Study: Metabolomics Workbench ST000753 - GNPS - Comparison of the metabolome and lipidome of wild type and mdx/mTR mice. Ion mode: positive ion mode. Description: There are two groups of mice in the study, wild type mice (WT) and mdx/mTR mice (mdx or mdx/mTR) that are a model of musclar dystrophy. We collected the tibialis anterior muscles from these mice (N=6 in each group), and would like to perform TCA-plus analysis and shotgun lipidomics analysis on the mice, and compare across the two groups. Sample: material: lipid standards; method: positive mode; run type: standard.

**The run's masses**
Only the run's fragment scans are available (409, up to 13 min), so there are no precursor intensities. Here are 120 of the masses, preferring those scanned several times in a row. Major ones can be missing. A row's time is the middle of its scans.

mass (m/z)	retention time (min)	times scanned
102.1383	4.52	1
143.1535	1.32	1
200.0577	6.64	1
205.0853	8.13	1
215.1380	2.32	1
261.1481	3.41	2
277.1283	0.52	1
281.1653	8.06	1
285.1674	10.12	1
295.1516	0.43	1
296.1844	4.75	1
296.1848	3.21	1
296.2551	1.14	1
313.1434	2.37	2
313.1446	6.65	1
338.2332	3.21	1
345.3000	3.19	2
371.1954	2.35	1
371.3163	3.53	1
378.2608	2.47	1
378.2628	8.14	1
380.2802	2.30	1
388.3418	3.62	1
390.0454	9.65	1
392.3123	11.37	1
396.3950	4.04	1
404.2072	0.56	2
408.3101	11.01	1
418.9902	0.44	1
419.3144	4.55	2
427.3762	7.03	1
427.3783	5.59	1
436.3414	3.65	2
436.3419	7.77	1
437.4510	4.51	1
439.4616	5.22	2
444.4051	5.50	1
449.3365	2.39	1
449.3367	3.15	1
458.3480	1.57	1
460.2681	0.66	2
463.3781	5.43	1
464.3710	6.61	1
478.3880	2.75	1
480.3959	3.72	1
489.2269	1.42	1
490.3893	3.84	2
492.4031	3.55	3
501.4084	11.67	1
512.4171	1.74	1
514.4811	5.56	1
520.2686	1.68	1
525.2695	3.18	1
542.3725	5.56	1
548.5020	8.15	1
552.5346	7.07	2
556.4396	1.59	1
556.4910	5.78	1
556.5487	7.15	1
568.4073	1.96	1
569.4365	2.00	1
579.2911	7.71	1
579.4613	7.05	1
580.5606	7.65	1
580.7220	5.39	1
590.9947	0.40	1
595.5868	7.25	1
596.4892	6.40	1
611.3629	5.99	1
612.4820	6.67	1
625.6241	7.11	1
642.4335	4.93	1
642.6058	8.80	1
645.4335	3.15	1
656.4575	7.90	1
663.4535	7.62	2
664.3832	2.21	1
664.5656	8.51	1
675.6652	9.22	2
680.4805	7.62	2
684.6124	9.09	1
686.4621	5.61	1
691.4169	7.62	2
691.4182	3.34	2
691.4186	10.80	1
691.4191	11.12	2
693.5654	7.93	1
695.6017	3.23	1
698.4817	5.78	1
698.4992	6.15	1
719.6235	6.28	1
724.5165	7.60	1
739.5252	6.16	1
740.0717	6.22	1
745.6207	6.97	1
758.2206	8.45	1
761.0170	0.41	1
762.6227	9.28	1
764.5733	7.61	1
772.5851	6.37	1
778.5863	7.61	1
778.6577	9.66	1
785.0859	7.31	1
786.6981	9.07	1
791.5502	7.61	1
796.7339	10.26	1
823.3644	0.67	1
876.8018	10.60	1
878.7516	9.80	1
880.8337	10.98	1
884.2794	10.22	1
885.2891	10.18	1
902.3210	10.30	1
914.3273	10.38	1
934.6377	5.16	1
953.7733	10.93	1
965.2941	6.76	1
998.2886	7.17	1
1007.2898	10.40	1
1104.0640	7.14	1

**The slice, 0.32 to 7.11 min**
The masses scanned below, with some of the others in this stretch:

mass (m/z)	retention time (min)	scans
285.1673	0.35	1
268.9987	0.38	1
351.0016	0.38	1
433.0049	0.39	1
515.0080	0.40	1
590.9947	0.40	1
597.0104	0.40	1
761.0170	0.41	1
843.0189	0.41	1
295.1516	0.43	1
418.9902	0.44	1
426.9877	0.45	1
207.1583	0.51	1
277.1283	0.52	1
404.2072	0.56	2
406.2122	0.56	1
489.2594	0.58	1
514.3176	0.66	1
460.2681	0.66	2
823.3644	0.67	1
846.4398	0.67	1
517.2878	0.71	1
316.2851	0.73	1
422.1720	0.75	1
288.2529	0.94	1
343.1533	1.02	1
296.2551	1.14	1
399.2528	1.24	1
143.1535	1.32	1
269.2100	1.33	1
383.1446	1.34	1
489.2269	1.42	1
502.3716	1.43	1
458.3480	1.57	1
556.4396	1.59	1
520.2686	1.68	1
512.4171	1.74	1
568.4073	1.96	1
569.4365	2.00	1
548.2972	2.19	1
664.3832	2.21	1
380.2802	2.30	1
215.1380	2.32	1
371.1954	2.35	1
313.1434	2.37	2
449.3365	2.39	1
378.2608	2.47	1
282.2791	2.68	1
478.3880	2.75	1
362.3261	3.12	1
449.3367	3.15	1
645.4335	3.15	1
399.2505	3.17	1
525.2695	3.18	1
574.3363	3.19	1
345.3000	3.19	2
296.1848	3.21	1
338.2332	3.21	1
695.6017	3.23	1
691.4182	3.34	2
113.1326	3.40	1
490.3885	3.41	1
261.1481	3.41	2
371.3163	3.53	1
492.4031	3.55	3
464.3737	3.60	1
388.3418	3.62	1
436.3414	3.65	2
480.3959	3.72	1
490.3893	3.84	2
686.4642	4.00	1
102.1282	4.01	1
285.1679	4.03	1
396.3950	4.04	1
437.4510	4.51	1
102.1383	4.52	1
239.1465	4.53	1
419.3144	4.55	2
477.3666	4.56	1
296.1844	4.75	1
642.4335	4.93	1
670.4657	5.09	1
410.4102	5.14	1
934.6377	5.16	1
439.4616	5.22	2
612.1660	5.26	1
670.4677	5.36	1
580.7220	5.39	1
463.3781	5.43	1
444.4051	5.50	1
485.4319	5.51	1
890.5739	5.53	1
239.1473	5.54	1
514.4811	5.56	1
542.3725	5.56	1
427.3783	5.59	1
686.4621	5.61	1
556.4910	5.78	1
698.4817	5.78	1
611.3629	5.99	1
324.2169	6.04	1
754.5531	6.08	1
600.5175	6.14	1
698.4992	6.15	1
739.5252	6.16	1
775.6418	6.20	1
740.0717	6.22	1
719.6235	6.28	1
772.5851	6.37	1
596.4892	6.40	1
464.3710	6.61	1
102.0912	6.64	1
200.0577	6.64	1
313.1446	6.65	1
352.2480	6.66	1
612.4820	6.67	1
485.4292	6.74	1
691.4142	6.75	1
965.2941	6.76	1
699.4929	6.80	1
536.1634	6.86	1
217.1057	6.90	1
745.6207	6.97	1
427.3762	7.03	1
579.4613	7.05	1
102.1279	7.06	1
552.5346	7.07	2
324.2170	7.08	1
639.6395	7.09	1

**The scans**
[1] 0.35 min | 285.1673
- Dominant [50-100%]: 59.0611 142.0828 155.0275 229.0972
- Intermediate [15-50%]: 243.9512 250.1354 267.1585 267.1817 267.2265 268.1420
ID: Neutral losses: NH3 to 268.1420. Fragments with one fitting formula: 59.0611 C2H7N2+.

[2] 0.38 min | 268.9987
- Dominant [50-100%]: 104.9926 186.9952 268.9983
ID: Probably not a sample metabolite as such: salt cluster ion, C6H9O6Na4+.

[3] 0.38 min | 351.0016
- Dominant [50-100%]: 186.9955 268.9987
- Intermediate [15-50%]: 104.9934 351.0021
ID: Probably not a sample metabolite as such: salt cluster ion, C8H12O8Na5+.

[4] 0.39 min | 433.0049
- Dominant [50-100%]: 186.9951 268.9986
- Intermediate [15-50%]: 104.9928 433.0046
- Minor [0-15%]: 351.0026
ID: Probably not a sample metabolite as such: salt cluster ion, C10H15O10Na6+.

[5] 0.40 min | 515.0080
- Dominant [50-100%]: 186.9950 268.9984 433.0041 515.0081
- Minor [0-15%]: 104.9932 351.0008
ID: Probably not a sample metabolite as such: salt cluster ion, C12H18O12Na7+.

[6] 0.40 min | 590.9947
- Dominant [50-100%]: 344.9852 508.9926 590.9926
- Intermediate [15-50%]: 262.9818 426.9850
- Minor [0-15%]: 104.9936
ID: Reads as inorganic or metal-containing ion.

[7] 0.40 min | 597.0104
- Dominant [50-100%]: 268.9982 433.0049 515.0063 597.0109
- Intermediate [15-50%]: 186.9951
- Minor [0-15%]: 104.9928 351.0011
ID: Probably not a sample metabolite as such: salt cluster ion, C14H21O14Na8+.

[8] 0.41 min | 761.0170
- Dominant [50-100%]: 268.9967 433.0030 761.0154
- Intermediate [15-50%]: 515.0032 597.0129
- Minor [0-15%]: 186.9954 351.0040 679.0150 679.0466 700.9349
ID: Probably not a sample metabolite as such: salt cluster ion, C18H27O18Na10+.

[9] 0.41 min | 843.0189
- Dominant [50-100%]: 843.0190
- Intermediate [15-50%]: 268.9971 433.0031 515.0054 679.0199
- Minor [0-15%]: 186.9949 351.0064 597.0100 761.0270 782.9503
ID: Probably not a sample metabolite as such: salt cluster ion, C20H30O20Na11+.

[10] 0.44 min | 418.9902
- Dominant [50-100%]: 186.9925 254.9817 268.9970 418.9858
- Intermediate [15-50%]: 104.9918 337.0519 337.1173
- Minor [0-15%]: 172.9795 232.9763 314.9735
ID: Formula candidates: C14H7F3N2O8P+, score 0.18.

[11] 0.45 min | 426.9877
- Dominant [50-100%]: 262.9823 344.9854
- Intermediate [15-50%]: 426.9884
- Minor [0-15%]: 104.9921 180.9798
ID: Reads as inorganic or metal-containing ion.

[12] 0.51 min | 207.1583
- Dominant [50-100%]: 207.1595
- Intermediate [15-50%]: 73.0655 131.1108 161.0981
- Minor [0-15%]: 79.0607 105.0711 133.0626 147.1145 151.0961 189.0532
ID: Neutral losses: C4H8 to 151.0961. Fragments with one fitting formula: 73.0655 C4H9O+.

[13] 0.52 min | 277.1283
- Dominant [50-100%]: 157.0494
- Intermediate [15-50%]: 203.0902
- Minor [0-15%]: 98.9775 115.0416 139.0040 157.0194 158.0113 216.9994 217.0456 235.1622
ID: Tentatively Triethyl citrate, CCOC(=O)CC(O)(CC(=O)OCC)C(=O)OCC (C12H20O7, [M+H]+). This scan alone may not settle the call.
Possible structures for C12H20O7 [M+H]+ (probability):
- Triethyl citrate, CCOC(=O)CC(O)(CC(=O)OCC)C(=O)OCC, p=65%
- diethyl 3-hydroxy-3-(2-methoxyacetyl)pentanedioate, CCOC(=O)CC(O)(CC(=O)OCC)C(=O)COC, p=3%
- something else, p=32%

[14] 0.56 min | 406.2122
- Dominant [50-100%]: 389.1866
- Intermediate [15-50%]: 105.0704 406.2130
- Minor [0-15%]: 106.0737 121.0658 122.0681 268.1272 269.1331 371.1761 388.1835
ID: Neutral losses: NH3 to 389.1866. Fragments with one fitting formula: 105.0704 C8H9+. Formula candidates: C19H33N3NaO3S+, score 0.12.

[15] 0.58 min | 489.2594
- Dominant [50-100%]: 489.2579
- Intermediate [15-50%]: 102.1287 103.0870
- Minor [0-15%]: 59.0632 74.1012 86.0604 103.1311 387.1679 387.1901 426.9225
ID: Fragments with one fitting formula: 103.0870 C4H11N2O+, 86.0604 C4H8NO+.

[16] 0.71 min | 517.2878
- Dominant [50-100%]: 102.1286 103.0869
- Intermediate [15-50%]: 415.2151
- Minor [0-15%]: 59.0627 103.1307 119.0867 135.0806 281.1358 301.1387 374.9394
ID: Fragments with one fitting formula: 135.0806 C9H11O+, 103.0869 C4H11N2O+.

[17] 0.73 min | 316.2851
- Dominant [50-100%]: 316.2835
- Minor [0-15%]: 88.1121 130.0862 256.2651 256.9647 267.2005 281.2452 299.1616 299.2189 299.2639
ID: Neutral losses: C2H4O2 to 256.2651. Peaks explained: 130.0862 C6H12NO2+, 88.1121 C5H14N+. Best ion formula, uncertain: C18H38NO3+.

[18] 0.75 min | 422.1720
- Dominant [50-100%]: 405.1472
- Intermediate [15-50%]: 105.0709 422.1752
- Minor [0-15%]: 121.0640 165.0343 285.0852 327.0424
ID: Formula candidates: C20H25FN3O6+, score 0.22.

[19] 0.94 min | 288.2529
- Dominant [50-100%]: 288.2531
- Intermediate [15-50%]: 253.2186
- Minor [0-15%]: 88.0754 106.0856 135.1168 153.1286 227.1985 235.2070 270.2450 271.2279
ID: The ion is C16H34NO3+. This scan alone may not settle the call.

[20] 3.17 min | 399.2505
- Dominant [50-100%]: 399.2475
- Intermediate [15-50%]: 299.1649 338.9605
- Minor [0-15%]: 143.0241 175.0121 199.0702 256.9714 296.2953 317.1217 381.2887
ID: Unassigned.

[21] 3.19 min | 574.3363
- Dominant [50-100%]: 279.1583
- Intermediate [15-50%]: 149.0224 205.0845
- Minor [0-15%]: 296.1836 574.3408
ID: [2M+NH4]+ of C16H22O4; probably Dibutyl phthalate, CCCCOC(=O)c1ccccc1C(=O)OCCCC or a near isomer. Likely class: Benzene and substituted derivatives. This ion alone may not settle the call.

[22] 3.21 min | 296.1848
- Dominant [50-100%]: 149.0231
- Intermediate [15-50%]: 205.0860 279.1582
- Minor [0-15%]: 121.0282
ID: Elutes with scan 21, and together they fit one molecule, C16H22O4, as [2M+NH4]+ there and [M+NH4]+ here. Neutral losses: NH3 to 279.1582. Fragment formulas: 279.1582 C16H23O4+, 149.0231 C8H5O3+. [M+NH4]+ of C16H22O4; probably Dibutyl phthalate, CCCCOC(=O)c1ccccc1C(=O)OCCCC or a near isomer. Likely class: Benzene and substituted derivatives.
Possible structures for C16H22O4 [M+NH4]+ (probability):
- Dibutyl phthalate, CCCCOC(=O)c1ccccc1C(=O)OCCCC, p=45%
- Diisobutyl phthalate, CC(C)COC(=O)c1ccccc1C(=O)OCC(C)C, p=3%
- something else, p=52%

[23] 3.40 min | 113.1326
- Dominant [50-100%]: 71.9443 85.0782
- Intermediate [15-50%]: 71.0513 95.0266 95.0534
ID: Best ion formula, uncertain: C8H17+.

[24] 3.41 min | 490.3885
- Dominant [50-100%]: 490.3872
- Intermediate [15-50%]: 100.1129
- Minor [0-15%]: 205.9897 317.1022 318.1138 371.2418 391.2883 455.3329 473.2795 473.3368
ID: Best ion formula, uncertain: C30H52NO4+. This scan alone may not settle the call.

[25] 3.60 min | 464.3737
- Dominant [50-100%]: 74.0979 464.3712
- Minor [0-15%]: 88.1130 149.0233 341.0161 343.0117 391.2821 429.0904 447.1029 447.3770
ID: Best ion formula, uncertain: C28H50NO4+. This scan alone may not settle the call.

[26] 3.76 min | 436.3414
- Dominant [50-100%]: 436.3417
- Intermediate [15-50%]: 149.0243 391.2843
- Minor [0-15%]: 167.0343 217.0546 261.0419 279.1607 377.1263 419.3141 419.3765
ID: Neutral losses: C2H7N to 391.2843. The ion is C26H46NO4+. This scan alone may not settle the call.

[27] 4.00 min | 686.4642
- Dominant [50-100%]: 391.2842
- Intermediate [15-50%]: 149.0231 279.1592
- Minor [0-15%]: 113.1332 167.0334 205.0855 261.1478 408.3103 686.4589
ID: Formula candidates: C40H64NO8+, score 0.35.

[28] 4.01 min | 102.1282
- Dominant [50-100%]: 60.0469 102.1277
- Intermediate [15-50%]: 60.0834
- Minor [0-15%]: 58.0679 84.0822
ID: Best ion formula, uncertain: C6H16N+.

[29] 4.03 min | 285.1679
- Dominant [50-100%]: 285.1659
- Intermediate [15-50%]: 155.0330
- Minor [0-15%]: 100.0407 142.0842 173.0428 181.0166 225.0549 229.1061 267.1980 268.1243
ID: Neutral losses: C4H8 to 229.1061.

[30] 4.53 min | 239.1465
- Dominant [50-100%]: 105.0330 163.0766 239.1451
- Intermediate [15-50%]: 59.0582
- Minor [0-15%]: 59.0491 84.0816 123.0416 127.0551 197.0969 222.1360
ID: Fragments with one fitting formula: 59.0491 C3H7O+.

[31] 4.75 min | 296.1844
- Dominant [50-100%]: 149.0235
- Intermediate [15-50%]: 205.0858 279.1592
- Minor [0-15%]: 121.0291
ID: [M+NH4]+ of C16H22O4; probably Dibutyl phthalate, CCCCOC(=O)c1ccccc1C(=O)OCCCC or a near isomer. Likely class: Benzene and substituted derivatives.
Possible structures for C16H22O4 [M+NH4]+ (probability):
- Dibutyl phthalate, CCCCOC(=O)c1ccccc1C(=O)OCCCC, p=45%
- Diisobutyl phthalate, CC(C)COC(=O)c1ccccc1C(=O)OCC(C)C, p=3%
- something else, p=52%

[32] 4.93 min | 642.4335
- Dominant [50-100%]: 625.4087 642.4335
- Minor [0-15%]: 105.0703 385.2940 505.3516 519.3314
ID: Neutral losses: NH3 to 625.4087. Best ion formula, uncertain: C38H60NO7+.
Possible structures for C38H56O7 [M+NH4]+ (probability):
- CCCCCCCCCCCCCCCC(=O)OCC(O)C1OC(c2ccc(C)cc2)OC2COC(c3ccc(C)cc3)OC21 (in silico), p=10%
- something else, p=90%

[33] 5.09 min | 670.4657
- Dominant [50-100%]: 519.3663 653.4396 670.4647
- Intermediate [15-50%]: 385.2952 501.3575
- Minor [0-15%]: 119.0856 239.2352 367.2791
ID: Neutral losses: NH3 to 653.4396. Best ion formula, uncertain: C40H64NO7+.

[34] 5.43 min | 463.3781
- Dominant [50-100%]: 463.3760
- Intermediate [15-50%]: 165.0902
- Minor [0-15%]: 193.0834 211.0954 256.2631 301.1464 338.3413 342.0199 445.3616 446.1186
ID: No annotation.

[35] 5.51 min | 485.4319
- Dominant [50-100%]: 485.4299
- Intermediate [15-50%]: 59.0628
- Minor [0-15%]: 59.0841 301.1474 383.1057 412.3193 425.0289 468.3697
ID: The ion is C28H57N2O4+. This ion alone may not settle the call.

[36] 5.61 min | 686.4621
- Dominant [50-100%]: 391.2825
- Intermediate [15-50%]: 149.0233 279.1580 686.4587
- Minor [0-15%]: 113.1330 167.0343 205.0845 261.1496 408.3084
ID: Formula candidates: C40H64NO8+, score 0.79. Top candidate: [M+H]+ of C40H63NO8. Under C40H64NO8+: peaks explained: 391.2825 C24H39O4+, 279.1580 C16H23O4+, 167.0343 C8H7O4+, 149.0233 C8H5O3+.

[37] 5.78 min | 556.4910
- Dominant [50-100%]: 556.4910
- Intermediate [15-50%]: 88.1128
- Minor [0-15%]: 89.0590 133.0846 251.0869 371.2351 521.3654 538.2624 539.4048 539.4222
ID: Fragments with one fitting formula: 88.1128 C5H14N+. Formula candidates: C33H66NO5+, score 0.27.

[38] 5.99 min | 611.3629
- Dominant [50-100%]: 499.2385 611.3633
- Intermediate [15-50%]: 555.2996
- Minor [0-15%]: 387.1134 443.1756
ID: Neutral losses: C4H8 to 555.2996. Best ion formula, uncertain: C40H52O3P+. Likely class: Benzene and substituted derivatives.
Possible structures for C40H51O3P [M+H]+ (probability):
- CC(C)(C)c1ccc(OP(Oc2ccc(-c3ccccc3)cc2)Oc2ccc(C(C)(C)C)cc2C(C)(C)C)c(C(C)(C)C)c1 (in silico), p=10%
- something else, p=90%

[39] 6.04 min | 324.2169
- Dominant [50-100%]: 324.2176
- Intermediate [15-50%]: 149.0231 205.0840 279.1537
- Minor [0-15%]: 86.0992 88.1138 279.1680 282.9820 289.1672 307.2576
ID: Best ion formula, uncertain: C18H30NO4+. This spectrum alone may not be enough to confirm it.

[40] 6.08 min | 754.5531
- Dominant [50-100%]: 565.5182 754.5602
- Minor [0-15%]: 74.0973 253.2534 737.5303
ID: Formula candidates: C41H76N3O9+, score 0.30.

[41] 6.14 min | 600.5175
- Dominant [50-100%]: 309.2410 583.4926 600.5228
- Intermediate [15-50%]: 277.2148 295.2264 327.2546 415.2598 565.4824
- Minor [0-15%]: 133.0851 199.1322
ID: Neutral losses: NH3 to 583.4926, H2O + NH3 to 565.4824. Peaks explained: 583.4926 C35H67O6+, 565.4824 C35H65O5+, 309.2410 C19H33O3+, 295.2264 C18H31O3+, 277.2148 C18H29O2+, 199.1322 C11H19O3+. Best ion formula, uncertain: C35H70NO6+.

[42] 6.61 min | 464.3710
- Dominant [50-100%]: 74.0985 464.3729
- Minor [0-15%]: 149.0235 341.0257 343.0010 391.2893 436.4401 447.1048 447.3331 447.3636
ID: Best ion formula, uncertain: C28H50NO4+. This scan alone may not settle the call.

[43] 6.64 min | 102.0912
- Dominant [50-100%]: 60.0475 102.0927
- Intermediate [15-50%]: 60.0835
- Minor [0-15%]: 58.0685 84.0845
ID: Best ion formula, uncertain: C5H12NO+.

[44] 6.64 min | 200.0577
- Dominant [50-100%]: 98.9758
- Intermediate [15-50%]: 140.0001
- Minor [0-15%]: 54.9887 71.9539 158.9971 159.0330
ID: Probably not a sample metabolite as such: calcium adduct ion, CaC7H14NO3+.

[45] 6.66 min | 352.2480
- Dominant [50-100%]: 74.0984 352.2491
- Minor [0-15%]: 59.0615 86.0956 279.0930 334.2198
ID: Best ion formula, uncertain: C20H34NO4+. This scan alone may not settle the call.

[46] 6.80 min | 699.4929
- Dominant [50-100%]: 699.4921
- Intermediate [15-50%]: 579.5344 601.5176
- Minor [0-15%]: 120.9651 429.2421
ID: Neutral losses: H3PO4 to 601.5176. Likely formula C37H73O8P ([M+Na]+, ion C37H73NaO8P+). Likely class: Glycerophospholipids.

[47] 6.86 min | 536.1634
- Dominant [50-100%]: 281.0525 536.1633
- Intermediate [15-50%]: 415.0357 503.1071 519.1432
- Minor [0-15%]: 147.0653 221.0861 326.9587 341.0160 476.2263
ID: Reads as siloxane background ion.

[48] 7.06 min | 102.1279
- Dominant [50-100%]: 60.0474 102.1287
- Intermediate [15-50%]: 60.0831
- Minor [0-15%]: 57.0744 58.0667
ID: Best ion formula, uncertain: C6H16N+.

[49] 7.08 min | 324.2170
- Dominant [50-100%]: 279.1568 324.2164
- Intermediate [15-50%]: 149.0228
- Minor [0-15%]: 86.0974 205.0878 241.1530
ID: Best ion formula, uncertain: C18H30NO4+. This spectrum alone may not be enough to confirm it.

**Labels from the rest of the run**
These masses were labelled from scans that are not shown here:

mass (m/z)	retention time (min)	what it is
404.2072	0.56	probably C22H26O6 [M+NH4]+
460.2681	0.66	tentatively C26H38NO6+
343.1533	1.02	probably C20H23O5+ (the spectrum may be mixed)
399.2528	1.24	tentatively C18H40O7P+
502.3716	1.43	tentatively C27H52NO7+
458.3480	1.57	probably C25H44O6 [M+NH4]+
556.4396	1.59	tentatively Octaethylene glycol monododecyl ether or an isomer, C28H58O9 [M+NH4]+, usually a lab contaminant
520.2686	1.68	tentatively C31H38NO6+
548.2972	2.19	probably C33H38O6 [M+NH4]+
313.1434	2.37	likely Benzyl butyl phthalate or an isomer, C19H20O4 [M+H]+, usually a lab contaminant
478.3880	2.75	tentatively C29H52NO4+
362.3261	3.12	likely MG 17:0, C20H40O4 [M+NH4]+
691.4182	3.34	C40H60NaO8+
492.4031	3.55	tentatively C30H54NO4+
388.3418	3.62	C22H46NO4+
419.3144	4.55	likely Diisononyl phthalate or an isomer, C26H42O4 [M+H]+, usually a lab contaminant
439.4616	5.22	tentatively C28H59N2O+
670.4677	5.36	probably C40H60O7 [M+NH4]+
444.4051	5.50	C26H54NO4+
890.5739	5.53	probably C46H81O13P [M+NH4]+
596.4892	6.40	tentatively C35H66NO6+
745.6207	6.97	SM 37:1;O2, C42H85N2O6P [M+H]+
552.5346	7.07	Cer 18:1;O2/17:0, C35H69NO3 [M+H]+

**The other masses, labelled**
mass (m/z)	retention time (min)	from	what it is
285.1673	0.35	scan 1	unknown
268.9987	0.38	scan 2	probably a salt cluster ion
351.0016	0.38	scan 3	probably a salt cluster ion
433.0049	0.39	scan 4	probably a salt cluster ion
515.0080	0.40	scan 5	probably a salt cluster ion
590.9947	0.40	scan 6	probably an inorganic or metal-containing ion
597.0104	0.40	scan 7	probably a salt cluster ion
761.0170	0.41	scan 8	probably a salt cluster ion
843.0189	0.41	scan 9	probably a salt cluster ion
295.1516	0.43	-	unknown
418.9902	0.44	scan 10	unknown
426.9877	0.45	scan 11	probably an inorganic or metal-containing ion
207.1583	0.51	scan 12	unknown
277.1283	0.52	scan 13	tentatively Triethyl citrate, C12H20O7 [M+H]+, usually a lab contaminant
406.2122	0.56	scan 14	unknown
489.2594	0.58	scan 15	unknown
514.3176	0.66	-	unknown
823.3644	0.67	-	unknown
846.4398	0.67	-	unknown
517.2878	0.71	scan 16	unknown
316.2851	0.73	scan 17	tentatively C18H38NO3+
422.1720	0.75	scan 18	unknown
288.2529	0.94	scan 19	probably C16H34NO3+
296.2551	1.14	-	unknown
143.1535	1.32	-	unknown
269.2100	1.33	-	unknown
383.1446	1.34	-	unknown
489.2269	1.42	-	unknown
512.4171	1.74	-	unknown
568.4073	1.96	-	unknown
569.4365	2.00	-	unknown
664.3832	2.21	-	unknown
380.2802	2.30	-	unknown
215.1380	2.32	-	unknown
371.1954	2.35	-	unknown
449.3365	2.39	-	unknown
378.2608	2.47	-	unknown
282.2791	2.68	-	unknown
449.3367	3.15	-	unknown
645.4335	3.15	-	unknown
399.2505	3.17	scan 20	unknown
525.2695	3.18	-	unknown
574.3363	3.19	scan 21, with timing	probably [2M+NH4]+ of the molecule that gives 296.1848 (likely Dibutyl phthalate or an isomer), usually a lab contaminant
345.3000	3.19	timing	probably [M+H]+ of the molecule that gives 362.3261 (likely MG 17:0)
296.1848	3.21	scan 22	likely Dibutyl phthalate or an isomer, C16H22O4 [M+NH4]+, usually a lab contaminant
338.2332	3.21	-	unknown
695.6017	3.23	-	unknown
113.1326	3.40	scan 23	tentatively C8H17+
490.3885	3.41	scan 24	tentatively C30H52NO4+
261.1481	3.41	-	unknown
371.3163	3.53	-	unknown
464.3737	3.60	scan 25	tentatively C28H50NO4+
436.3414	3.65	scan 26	probably C26H46NO4+
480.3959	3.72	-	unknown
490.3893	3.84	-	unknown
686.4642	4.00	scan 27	unknown
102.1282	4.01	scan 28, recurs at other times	tentatively C6H16N+ (perhaps background, or a peak's tail)
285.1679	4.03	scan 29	unknown
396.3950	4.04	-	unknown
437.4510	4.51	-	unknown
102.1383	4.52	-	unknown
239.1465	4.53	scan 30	unknown
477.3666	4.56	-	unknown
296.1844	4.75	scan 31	likely Dibutyl phthalate or an isomer, C16H22O4 [M+NH4]+, usually a lab contaminant
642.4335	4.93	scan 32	tentatively C38H60NO7+
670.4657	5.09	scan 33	tentatively C40H64NO7+
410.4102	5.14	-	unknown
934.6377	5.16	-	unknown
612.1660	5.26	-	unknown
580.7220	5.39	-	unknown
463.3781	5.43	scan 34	unknown
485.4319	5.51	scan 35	probably C28H57N2O4+
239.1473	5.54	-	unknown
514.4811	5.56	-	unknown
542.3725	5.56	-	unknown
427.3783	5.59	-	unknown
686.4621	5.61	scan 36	unknown
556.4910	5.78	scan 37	unknown
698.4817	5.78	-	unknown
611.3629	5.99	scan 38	tentatively C40H52O3P+
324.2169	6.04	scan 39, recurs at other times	tentatively C18H30NO4+ (perhaps background, or a peak's tail)
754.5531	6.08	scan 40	unknown
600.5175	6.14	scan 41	tentatively C35H70NO6+
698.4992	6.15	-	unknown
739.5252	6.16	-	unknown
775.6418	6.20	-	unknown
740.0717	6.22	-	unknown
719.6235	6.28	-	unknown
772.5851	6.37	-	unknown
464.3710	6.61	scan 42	tentatively C28H50NO4+
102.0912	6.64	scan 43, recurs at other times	tentatively C5H12NO+ (perhaps background, or a peak's tail)
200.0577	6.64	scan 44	probably a calcium adduct ion
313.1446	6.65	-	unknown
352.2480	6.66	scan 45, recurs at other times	tentatively C20H34NO4+ (perhaps background, or a peak's tail)
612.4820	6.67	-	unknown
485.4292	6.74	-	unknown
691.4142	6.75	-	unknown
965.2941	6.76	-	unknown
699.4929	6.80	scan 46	probably C37H73O8P [M+Na]+
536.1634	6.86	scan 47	probably a siloxane background ion
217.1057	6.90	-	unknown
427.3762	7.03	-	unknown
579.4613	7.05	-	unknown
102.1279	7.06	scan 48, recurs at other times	tentatively C6H16N+ (perhaps background, or a peak's tail)
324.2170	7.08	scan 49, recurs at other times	tentatively C18H30NO4+ (perhaps background, or a peak's tail)
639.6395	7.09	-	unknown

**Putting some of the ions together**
- At 3.12 min, 2 masses probably come from one molecule, likely MG 17:0 (C20H40O4): 362.3261 [M+NH4]+ and 345.3000 [M+H]+.
- At 3.21 min, 2 masses probably come from one molecule, likely Dibutyl phthalate or an isomer (C16H22O4), usually a lab contaminant: 296.1848 [M+NH4]+ and 574.3363 [2M+NH4]+.